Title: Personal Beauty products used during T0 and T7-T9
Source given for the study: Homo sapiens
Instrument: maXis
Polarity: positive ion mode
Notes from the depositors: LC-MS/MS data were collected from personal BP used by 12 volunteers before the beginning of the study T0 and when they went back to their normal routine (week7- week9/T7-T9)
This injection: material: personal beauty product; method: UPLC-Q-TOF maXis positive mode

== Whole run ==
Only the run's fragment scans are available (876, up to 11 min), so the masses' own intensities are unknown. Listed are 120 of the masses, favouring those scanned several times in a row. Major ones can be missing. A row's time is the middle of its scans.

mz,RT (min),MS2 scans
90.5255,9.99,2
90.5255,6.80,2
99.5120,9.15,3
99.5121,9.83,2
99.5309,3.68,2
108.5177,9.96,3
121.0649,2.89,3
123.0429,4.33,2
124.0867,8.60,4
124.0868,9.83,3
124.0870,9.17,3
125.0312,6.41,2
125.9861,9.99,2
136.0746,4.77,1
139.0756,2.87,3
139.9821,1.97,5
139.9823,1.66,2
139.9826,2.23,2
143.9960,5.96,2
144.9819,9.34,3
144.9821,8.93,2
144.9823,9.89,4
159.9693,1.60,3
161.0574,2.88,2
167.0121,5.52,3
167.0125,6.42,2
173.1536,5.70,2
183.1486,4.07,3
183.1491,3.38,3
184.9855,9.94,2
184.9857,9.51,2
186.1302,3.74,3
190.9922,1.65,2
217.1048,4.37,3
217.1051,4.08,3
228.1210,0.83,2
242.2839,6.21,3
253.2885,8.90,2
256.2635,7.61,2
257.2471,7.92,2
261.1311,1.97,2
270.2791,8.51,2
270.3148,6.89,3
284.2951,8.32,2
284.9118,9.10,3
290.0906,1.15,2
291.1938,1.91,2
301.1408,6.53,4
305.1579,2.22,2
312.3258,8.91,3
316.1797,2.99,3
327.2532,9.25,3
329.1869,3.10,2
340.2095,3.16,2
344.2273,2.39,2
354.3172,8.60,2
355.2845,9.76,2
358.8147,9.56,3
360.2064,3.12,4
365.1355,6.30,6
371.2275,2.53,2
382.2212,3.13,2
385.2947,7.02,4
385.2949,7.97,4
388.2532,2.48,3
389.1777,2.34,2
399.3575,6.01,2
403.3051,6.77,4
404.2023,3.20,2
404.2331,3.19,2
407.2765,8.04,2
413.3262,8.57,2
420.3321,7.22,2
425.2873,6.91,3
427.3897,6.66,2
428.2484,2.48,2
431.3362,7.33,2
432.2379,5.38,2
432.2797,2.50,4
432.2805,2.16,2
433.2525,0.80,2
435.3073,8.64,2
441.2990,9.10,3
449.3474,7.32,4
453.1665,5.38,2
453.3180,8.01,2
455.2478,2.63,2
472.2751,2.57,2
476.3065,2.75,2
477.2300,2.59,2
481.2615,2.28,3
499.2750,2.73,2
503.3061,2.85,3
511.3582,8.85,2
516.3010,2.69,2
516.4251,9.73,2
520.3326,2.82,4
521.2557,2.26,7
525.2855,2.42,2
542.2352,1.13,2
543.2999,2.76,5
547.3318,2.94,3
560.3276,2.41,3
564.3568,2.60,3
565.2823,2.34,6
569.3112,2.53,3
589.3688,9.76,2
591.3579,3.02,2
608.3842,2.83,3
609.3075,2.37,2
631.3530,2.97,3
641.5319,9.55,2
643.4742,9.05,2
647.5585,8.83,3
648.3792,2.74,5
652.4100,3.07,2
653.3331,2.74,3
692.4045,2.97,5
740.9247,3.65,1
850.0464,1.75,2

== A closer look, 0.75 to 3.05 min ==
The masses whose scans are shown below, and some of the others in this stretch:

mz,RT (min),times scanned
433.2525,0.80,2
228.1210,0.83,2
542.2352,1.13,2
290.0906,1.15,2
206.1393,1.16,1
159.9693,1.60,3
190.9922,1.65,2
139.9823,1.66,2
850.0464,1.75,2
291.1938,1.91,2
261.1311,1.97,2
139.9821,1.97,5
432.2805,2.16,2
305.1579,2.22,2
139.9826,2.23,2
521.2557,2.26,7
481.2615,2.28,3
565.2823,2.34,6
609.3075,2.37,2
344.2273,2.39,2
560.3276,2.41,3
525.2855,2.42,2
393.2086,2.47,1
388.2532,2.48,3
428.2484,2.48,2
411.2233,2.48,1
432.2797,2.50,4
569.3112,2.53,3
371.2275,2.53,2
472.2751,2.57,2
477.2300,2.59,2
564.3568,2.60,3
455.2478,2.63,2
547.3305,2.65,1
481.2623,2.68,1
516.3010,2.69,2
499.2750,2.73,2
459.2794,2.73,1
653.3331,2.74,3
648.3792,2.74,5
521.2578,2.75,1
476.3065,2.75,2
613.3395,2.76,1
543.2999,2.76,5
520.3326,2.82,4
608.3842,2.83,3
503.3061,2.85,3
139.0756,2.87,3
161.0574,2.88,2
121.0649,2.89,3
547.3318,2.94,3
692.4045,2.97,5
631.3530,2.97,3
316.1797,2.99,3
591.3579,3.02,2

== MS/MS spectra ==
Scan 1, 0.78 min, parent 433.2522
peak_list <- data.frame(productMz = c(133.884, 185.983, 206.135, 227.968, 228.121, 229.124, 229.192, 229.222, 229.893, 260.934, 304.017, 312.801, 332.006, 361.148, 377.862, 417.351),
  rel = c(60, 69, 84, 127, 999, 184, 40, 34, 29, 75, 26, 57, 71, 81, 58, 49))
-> Likely formula C9H19NO4 ([2M+Na]+, ion C18H38N2NaO8+). Another ion of the same compound would help confirm this. Estimated probability 0.78.

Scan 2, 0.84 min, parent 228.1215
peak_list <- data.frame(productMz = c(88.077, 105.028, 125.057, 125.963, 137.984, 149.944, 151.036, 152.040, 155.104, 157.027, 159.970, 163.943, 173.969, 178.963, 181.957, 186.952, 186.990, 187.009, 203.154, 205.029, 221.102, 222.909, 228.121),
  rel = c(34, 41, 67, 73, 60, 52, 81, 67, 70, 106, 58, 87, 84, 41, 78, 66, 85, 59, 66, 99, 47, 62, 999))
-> Appears at about the same time as scan 1, and the two masses fit one molecule, C9H19NO4, as [2M+Na]+ there and [M+Na]+ here. So this ion is probably C9H19NNaO4+.

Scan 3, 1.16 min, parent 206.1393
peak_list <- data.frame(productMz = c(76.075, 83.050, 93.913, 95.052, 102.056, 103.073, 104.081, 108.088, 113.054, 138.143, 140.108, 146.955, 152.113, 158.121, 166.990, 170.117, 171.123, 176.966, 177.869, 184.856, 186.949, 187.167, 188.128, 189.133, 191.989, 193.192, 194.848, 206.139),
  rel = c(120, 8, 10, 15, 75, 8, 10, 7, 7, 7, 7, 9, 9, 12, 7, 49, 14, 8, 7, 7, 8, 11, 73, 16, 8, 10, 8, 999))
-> Precursor loses H2O to 188.128, 2 H2O to 170.117. [M+H]+ of C9H19NO4; a weak lead is Dexpanthenol, CC(C)(CO)C(O)C(=O)NCCCO or something close to it. A better scan would help confirm this. Estimated probability 0.56.
Structure candidates for C9H19NO4 [M+H]+, most likely first:
- Dexpanthenol, CC(C)(CO)C(O)C(=O)NCCCO: 0.28
- something else: 0.72

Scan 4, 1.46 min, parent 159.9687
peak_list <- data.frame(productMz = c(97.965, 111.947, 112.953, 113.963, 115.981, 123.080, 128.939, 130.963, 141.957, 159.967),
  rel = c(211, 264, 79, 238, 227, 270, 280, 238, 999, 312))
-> Precursor loses H2O to 141.957, CH2O2 to 113.963.

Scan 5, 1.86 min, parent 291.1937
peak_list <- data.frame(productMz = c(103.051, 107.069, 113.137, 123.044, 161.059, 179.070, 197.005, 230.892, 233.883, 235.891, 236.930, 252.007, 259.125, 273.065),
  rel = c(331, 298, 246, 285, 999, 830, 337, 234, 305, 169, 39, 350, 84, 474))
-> [M+H]+ of C18H26O3; a weak lead is Octinoxate, CCCCC(CC)COC(=O)C=Cc1ccc(OC)cc1 or something close to it.

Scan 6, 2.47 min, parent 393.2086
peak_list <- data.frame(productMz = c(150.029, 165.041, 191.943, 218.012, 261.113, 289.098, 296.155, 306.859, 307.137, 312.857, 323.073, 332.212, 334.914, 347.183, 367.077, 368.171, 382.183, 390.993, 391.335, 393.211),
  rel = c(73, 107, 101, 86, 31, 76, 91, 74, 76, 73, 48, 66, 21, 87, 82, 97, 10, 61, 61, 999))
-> Ion formula probably C16H34NaO9+. Another ion of the same compound would help confirm this.

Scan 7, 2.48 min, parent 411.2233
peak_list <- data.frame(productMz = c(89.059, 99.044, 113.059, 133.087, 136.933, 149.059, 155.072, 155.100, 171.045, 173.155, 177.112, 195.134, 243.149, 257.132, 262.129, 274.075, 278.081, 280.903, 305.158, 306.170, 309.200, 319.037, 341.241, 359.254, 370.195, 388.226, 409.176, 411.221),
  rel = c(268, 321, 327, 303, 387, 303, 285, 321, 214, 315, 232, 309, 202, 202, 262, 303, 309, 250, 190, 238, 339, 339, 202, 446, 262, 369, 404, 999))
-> Fragments with one fitting formula: 173.155 C10H21O2+, 89.059 C4H9O2+. Commonly read as 89.059 (polyethylene glycol unit), though other structures fit.

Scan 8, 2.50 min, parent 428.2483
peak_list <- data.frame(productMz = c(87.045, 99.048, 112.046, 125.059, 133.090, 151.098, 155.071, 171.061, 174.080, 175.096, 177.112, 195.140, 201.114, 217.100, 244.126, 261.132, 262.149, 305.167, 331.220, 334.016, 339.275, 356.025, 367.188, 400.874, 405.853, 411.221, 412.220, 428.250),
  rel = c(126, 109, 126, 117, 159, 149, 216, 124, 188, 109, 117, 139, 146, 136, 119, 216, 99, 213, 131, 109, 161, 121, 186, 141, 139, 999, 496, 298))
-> Precursor loses NH3 to 411.221. Fragments with one fitting formula: 87.045 C4H7O2+.

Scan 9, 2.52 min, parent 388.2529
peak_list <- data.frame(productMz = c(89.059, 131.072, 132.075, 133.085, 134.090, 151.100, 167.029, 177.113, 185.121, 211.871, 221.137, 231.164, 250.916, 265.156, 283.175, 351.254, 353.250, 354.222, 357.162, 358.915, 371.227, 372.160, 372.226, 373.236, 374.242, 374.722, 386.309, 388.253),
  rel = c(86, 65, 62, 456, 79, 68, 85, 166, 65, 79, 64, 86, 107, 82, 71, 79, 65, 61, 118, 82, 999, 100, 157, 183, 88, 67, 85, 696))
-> Precursor loses NH3 to 371.227. Likely Octaethylene glycol, OCCOCCOCCOCCOCCOCCOCCOCCO (C16H34O9, [M+NH4]+). A better scan would help confirm this. Estimated probability 0.79.
Structure candidates for C16H34O9 [M+NH4]+, most likely first:
- Octaethylene glycol, OCCOCCOCCOCCOCCOCCOCCOCCO: 0.79
- something else: 0.21

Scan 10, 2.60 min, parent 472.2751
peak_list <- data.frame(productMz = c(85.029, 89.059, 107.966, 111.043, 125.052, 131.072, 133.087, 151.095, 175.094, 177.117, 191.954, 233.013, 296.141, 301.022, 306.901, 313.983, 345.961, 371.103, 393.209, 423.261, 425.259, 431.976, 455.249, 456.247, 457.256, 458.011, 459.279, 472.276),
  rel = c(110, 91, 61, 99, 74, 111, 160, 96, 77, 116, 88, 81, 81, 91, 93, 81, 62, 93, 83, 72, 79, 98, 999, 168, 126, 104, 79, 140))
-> Precursor loses NH3 to 455.249. Formula candidates: C20H42NO11+ 0.62. Top candidate: [M+NH4]+ of C20H38O11. If C20H42NO11+: assigned product ions: 456.247 C19H38NO11+, 455.249 C20H39O11+, 133.087 C6H13O3+, 131.072 C6H11O3+.

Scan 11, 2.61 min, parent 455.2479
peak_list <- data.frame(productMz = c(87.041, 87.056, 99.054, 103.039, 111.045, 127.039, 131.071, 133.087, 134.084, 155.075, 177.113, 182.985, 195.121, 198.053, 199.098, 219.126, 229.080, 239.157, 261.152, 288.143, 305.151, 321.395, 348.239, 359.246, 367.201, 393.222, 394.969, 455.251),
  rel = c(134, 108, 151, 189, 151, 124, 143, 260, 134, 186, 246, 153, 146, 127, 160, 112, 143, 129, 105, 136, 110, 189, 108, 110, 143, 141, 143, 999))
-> Fragments with one fitting formula: 103.039 C4H7O3+, 87.056 C3H7N2O+.

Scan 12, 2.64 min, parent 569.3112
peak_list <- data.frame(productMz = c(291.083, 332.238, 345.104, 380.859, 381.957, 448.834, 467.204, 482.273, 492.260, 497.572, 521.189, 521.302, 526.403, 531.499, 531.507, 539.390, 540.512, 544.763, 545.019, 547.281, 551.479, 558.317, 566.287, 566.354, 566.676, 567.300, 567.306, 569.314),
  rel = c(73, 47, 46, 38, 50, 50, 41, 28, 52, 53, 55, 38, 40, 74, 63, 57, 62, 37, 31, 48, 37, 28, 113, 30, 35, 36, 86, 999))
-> Ion formula probably C24H50NaO13+. Another ion of the same compound would help confirm this.

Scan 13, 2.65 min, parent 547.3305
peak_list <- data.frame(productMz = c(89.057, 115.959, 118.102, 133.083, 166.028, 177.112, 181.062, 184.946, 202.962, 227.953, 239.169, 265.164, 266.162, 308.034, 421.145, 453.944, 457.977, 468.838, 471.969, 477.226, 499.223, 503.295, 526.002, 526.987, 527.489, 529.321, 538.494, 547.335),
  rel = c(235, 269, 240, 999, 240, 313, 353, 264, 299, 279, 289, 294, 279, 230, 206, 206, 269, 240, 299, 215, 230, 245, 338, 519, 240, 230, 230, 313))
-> Precursor loses H2O to 529.321. Ion formula probably C24H51O13+. A better scan would help confirm this. Some main peaks are unassigned, so the spectrum may be mixed.

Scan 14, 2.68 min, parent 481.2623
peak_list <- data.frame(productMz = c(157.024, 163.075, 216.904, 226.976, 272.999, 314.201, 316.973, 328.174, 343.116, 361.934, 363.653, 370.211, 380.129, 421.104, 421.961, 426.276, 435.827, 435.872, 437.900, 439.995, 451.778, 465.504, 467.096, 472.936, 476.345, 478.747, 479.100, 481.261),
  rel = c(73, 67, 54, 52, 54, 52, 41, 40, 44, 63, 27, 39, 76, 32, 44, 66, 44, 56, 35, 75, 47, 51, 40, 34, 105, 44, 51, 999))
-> Composition C20H42NaO11+; not identified further. Another ion of the same compound would help confirm this.

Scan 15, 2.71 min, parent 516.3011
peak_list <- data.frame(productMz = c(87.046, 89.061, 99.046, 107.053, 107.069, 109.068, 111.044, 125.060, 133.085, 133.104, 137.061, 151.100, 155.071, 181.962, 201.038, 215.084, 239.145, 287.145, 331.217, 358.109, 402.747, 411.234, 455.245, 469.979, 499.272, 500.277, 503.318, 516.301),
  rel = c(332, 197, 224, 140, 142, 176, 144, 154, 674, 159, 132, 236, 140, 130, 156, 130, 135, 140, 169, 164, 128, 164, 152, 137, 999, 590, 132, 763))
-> Precursor loses NH3 to 499.272. Ion formula probably C22H46NO12+. A better scan would help confirm this. Estimated probability 0.81.

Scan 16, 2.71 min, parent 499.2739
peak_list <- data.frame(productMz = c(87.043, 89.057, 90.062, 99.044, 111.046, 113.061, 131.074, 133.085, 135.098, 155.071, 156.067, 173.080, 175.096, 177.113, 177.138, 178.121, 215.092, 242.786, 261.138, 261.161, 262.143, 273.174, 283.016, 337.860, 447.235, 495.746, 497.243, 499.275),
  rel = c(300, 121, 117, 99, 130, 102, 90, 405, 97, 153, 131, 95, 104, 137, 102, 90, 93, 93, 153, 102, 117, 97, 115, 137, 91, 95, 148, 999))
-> Ion formula probably C22H43O12+. Another ion of the same compound would help confirm this.

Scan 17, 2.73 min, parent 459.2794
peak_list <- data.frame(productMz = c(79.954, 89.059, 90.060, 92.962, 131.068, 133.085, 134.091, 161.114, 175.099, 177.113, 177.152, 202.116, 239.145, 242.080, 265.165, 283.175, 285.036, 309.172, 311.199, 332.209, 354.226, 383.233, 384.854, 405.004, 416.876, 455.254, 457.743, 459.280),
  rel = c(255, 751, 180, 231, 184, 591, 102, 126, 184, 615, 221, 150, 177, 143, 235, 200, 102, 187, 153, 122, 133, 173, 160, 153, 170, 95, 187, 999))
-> Assigned ions: 177.113 C8H17O4+, 133.085 C6H13O3+, 89.059 C4H9O2+. Likely decaethylene glycol, OCCOCCOCCOCCOCCOCCOCCOCCOCCOCCO (C20H42O11, [M+H]+).

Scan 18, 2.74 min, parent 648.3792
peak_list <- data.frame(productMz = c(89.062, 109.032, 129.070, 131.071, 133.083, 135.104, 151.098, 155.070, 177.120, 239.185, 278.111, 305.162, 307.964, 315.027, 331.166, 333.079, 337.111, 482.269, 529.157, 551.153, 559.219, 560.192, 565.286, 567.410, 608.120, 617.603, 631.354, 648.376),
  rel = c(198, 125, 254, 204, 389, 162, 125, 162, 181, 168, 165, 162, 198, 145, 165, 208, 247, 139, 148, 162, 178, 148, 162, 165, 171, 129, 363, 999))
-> Precursor loses NH3 to 631.354. Ion formula probably C28H58NO15+. The call may need more than this one scan.

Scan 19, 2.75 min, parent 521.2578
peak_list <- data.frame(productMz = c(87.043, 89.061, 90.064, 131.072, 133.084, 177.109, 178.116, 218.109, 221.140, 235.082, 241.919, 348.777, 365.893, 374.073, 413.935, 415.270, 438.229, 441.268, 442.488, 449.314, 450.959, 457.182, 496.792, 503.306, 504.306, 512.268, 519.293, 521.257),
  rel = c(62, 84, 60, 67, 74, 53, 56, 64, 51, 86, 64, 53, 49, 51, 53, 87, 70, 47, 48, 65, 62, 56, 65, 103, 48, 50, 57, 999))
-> Ion formula probably C22H42NaO12+. Another ion of the same compound would help confirm this.

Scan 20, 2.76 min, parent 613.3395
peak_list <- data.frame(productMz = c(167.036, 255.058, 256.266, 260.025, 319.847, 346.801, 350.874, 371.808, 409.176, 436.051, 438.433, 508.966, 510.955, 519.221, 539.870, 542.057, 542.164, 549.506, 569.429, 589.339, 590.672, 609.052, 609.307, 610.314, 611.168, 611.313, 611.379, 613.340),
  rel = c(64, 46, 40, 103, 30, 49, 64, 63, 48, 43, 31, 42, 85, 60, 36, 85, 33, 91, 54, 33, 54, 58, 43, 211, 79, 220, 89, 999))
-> Ion formula probably C26H54NaO14+. Another ion of the same compound would help confirm this.

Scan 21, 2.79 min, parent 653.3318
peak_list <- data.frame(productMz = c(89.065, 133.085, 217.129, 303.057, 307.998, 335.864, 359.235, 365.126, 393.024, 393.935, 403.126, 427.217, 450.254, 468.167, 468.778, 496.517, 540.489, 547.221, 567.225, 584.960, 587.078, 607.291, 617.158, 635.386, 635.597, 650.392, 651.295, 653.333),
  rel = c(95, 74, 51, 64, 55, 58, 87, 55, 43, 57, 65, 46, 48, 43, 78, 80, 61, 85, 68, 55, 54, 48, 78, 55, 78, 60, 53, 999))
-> Precursor loses C2H6O to 607.291, C8H13NO5 to 450.254.

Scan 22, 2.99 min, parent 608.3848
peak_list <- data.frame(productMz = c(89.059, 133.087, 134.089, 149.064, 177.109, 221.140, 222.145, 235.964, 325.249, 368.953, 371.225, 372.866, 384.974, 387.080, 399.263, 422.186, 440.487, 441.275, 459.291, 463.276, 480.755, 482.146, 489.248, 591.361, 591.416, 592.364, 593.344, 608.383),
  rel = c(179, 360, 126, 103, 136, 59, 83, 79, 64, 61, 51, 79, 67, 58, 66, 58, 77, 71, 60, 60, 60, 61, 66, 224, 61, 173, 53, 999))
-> Best structure, with high confidence: HO-PEG13-OH, OCCOCCOCCOCCOCCOCCOCCOCCOCCOCCOCCOCCOCCO (C26H54O14, [M+NH4]+).

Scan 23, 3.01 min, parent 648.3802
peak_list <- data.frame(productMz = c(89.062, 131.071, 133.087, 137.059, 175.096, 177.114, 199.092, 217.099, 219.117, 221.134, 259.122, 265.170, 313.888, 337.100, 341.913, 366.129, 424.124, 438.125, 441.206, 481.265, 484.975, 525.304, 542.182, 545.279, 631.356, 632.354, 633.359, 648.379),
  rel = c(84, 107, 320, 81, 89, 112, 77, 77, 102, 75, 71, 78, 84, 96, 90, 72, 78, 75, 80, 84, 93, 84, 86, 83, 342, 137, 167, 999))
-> Precursor loses NH3 to 631.356. Formula candidates: C32H55N3NaO9+ 0.15.

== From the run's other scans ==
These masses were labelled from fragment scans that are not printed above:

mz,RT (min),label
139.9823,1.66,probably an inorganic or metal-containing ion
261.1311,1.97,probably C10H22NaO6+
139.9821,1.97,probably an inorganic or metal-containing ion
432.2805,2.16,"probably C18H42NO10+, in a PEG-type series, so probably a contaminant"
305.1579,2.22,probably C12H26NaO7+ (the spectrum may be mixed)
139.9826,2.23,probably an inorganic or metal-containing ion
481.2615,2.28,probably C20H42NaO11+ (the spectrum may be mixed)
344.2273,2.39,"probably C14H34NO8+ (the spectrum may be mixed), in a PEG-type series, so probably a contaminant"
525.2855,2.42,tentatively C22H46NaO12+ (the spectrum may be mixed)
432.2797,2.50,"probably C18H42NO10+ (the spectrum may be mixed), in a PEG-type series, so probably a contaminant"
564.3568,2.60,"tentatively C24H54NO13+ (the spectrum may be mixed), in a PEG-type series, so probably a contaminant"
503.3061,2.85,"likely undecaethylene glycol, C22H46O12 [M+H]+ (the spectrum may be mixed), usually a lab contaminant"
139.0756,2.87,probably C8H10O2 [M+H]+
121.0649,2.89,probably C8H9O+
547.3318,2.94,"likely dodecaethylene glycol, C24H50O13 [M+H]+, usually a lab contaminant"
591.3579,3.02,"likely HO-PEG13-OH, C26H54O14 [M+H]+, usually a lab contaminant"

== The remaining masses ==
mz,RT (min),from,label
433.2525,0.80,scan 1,probably C9H19NO4 [2M+Na]+
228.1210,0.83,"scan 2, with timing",probably [M+Na]+ of the molecule that gives 433.2525 (C9H19NO4)
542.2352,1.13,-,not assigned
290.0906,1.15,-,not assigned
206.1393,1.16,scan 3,"tentatively Dexpanthenol or an isomer, C9H19NO4 [M+H]+"
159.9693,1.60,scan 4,not assigned
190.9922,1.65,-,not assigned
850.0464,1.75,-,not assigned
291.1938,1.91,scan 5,"tentatively Octinoxate or an isomer, C18H26O3 [M+H]+, usually a lab contaminant"
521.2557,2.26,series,"likely a PEG-type polymer or detergent, one of a series 44.026 Da apart in neutral mass"
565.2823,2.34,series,"likely a PEG-type polymer or detergent, one of a series 44.026 Da apart in neutral mass"
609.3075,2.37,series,"likely a PEG-type polymer or detergent, one of a series 44.026 Da apart in neutral mass"
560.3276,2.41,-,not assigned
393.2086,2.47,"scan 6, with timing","probably [M+Na]+ of the molecule that gives 388.2532 (likely Octaethylene glycol), usually a lab contaminant"
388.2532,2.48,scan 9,"likely Octaethylene glycol, C16H34O9 [M+NH4]+, usually a lab contaminant"
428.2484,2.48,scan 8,not assigned
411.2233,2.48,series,"likely a PEG-type polymer or detergent, one of a series 44.026 Da apart in neutral mass"
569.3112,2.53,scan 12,tentatively C24H50NaO13+
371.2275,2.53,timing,"probably [M+H]+ of the molecule that gives 388.2532 (likely Octaethylene glycol), usually a lab contaminant"
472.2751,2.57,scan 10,not assigned
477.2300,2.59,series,"likely a PEG-type polymer or detergent, one of a series 44.026 Da apart in neutral mass"
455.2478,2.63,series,"likely a PEG-type polymer or detergent, one of a series 44.026 Da apart in neutral mass"
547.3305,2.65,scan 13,"tentatively C24H51O13+ (the spectrum may be mixed), in a PEG-type series, so probably a contaminant"
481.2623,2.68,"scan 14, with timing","probably [M+Na]+ of the molecule that gives 459.2794 (likely decaethylene glycol), usually a lab contaminant"
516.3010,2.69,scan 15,tentatively C22H46NO12+
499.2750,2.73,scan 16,"tentatively C22H43O12+, in a PEG-type series, so probably a contaminant"
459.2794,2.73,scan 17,"likely decaethylene glycol, C20H42O11 [M+H]+, usually a lab contaminant"
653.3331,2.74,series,"likely a PEG-type polymer or detergent, one of a series 44.026 Da apart in neutral mass"
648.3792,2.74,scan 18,tentatively C28H58NO15+
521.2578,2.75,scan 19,"tentatively C22H42NaO12+, in a PEG-type series, so probably a contaminant"
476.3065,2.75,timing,"probably [M+NH4]+ of the molecule that gives 459.2794 (likely decaethylene glycol), usually a lab contaminant"
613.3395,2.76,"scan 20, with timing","probably [M+Na]+ of the molecule that gives 608.3842 (likely HO-PEG13-OH), usually a lab contaminant"
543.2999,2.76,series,"likely a PEG-type polymer or detergent, one of a series 44.026 Da apart in neutral mass"
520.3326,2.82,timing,"probably [M+NH4]+ of the molecule that gives 503.3061 (likely undecaethylene glycol), usually a lab contaminant"
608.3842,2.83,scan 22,"likely HO-PEG13-OH, C26H54O14 [M+NH4]+, usually a lab contaminant"
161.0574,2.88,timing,probably [M+Na]+ of the molecule that gives 139.0756 (C8H10O2)
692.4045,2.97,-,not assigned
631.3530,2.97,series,"likely a PEG-type polymer or detergent, one of a series 44.026 Da apart in neutral mass"
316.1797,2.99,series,"likely a PEG-type polymer or detergent, one of a series 44.026 Da apart in neutral mass"

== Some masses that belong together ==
- At 0.80 min, 2 masses probably come from one molecule, C9H19NO4: 433.2525 [2M+Na]+ and 228.1210 [M+Na]+.
- At 2.48 min, 3 masses probably come from one molecule, likely Octaethylene glycol (C16H34O9), usually a lab contaminant: 388.2532 [M+NH4]+, 371.2275 [M+H]+ and 393.2086 [M+Na]+.
- At 2.73 min, 3 masses probably come from one molecule, likely decaethylene glycol (C20H42O11), usually a lab contaminant: 459.2794 [M+H]+, 481.2623 [M+Na]+ and 476.3065 [M+NH4]+.
- At 2.83 min, 2 masses probably come from one molecule, likely HO-PEG13-OH (C26H54O14), usually a lab contaminant: 608.3842 [M+NH4]+ and 613.3395 [M+Na]+.
- At 2.85 min, 2 masses probably come from one molecule, likely undecaethylene glycol (C22H46O12), usually a lab contaminant: 503.3061 [M+H]+ and 520.3326 [M+NH4]+.
- At 2.87 min, 2 masses probably come from one molecule, C8H10O2: 139.0756 [M+H]+ and 161.0574 [M+Na]+.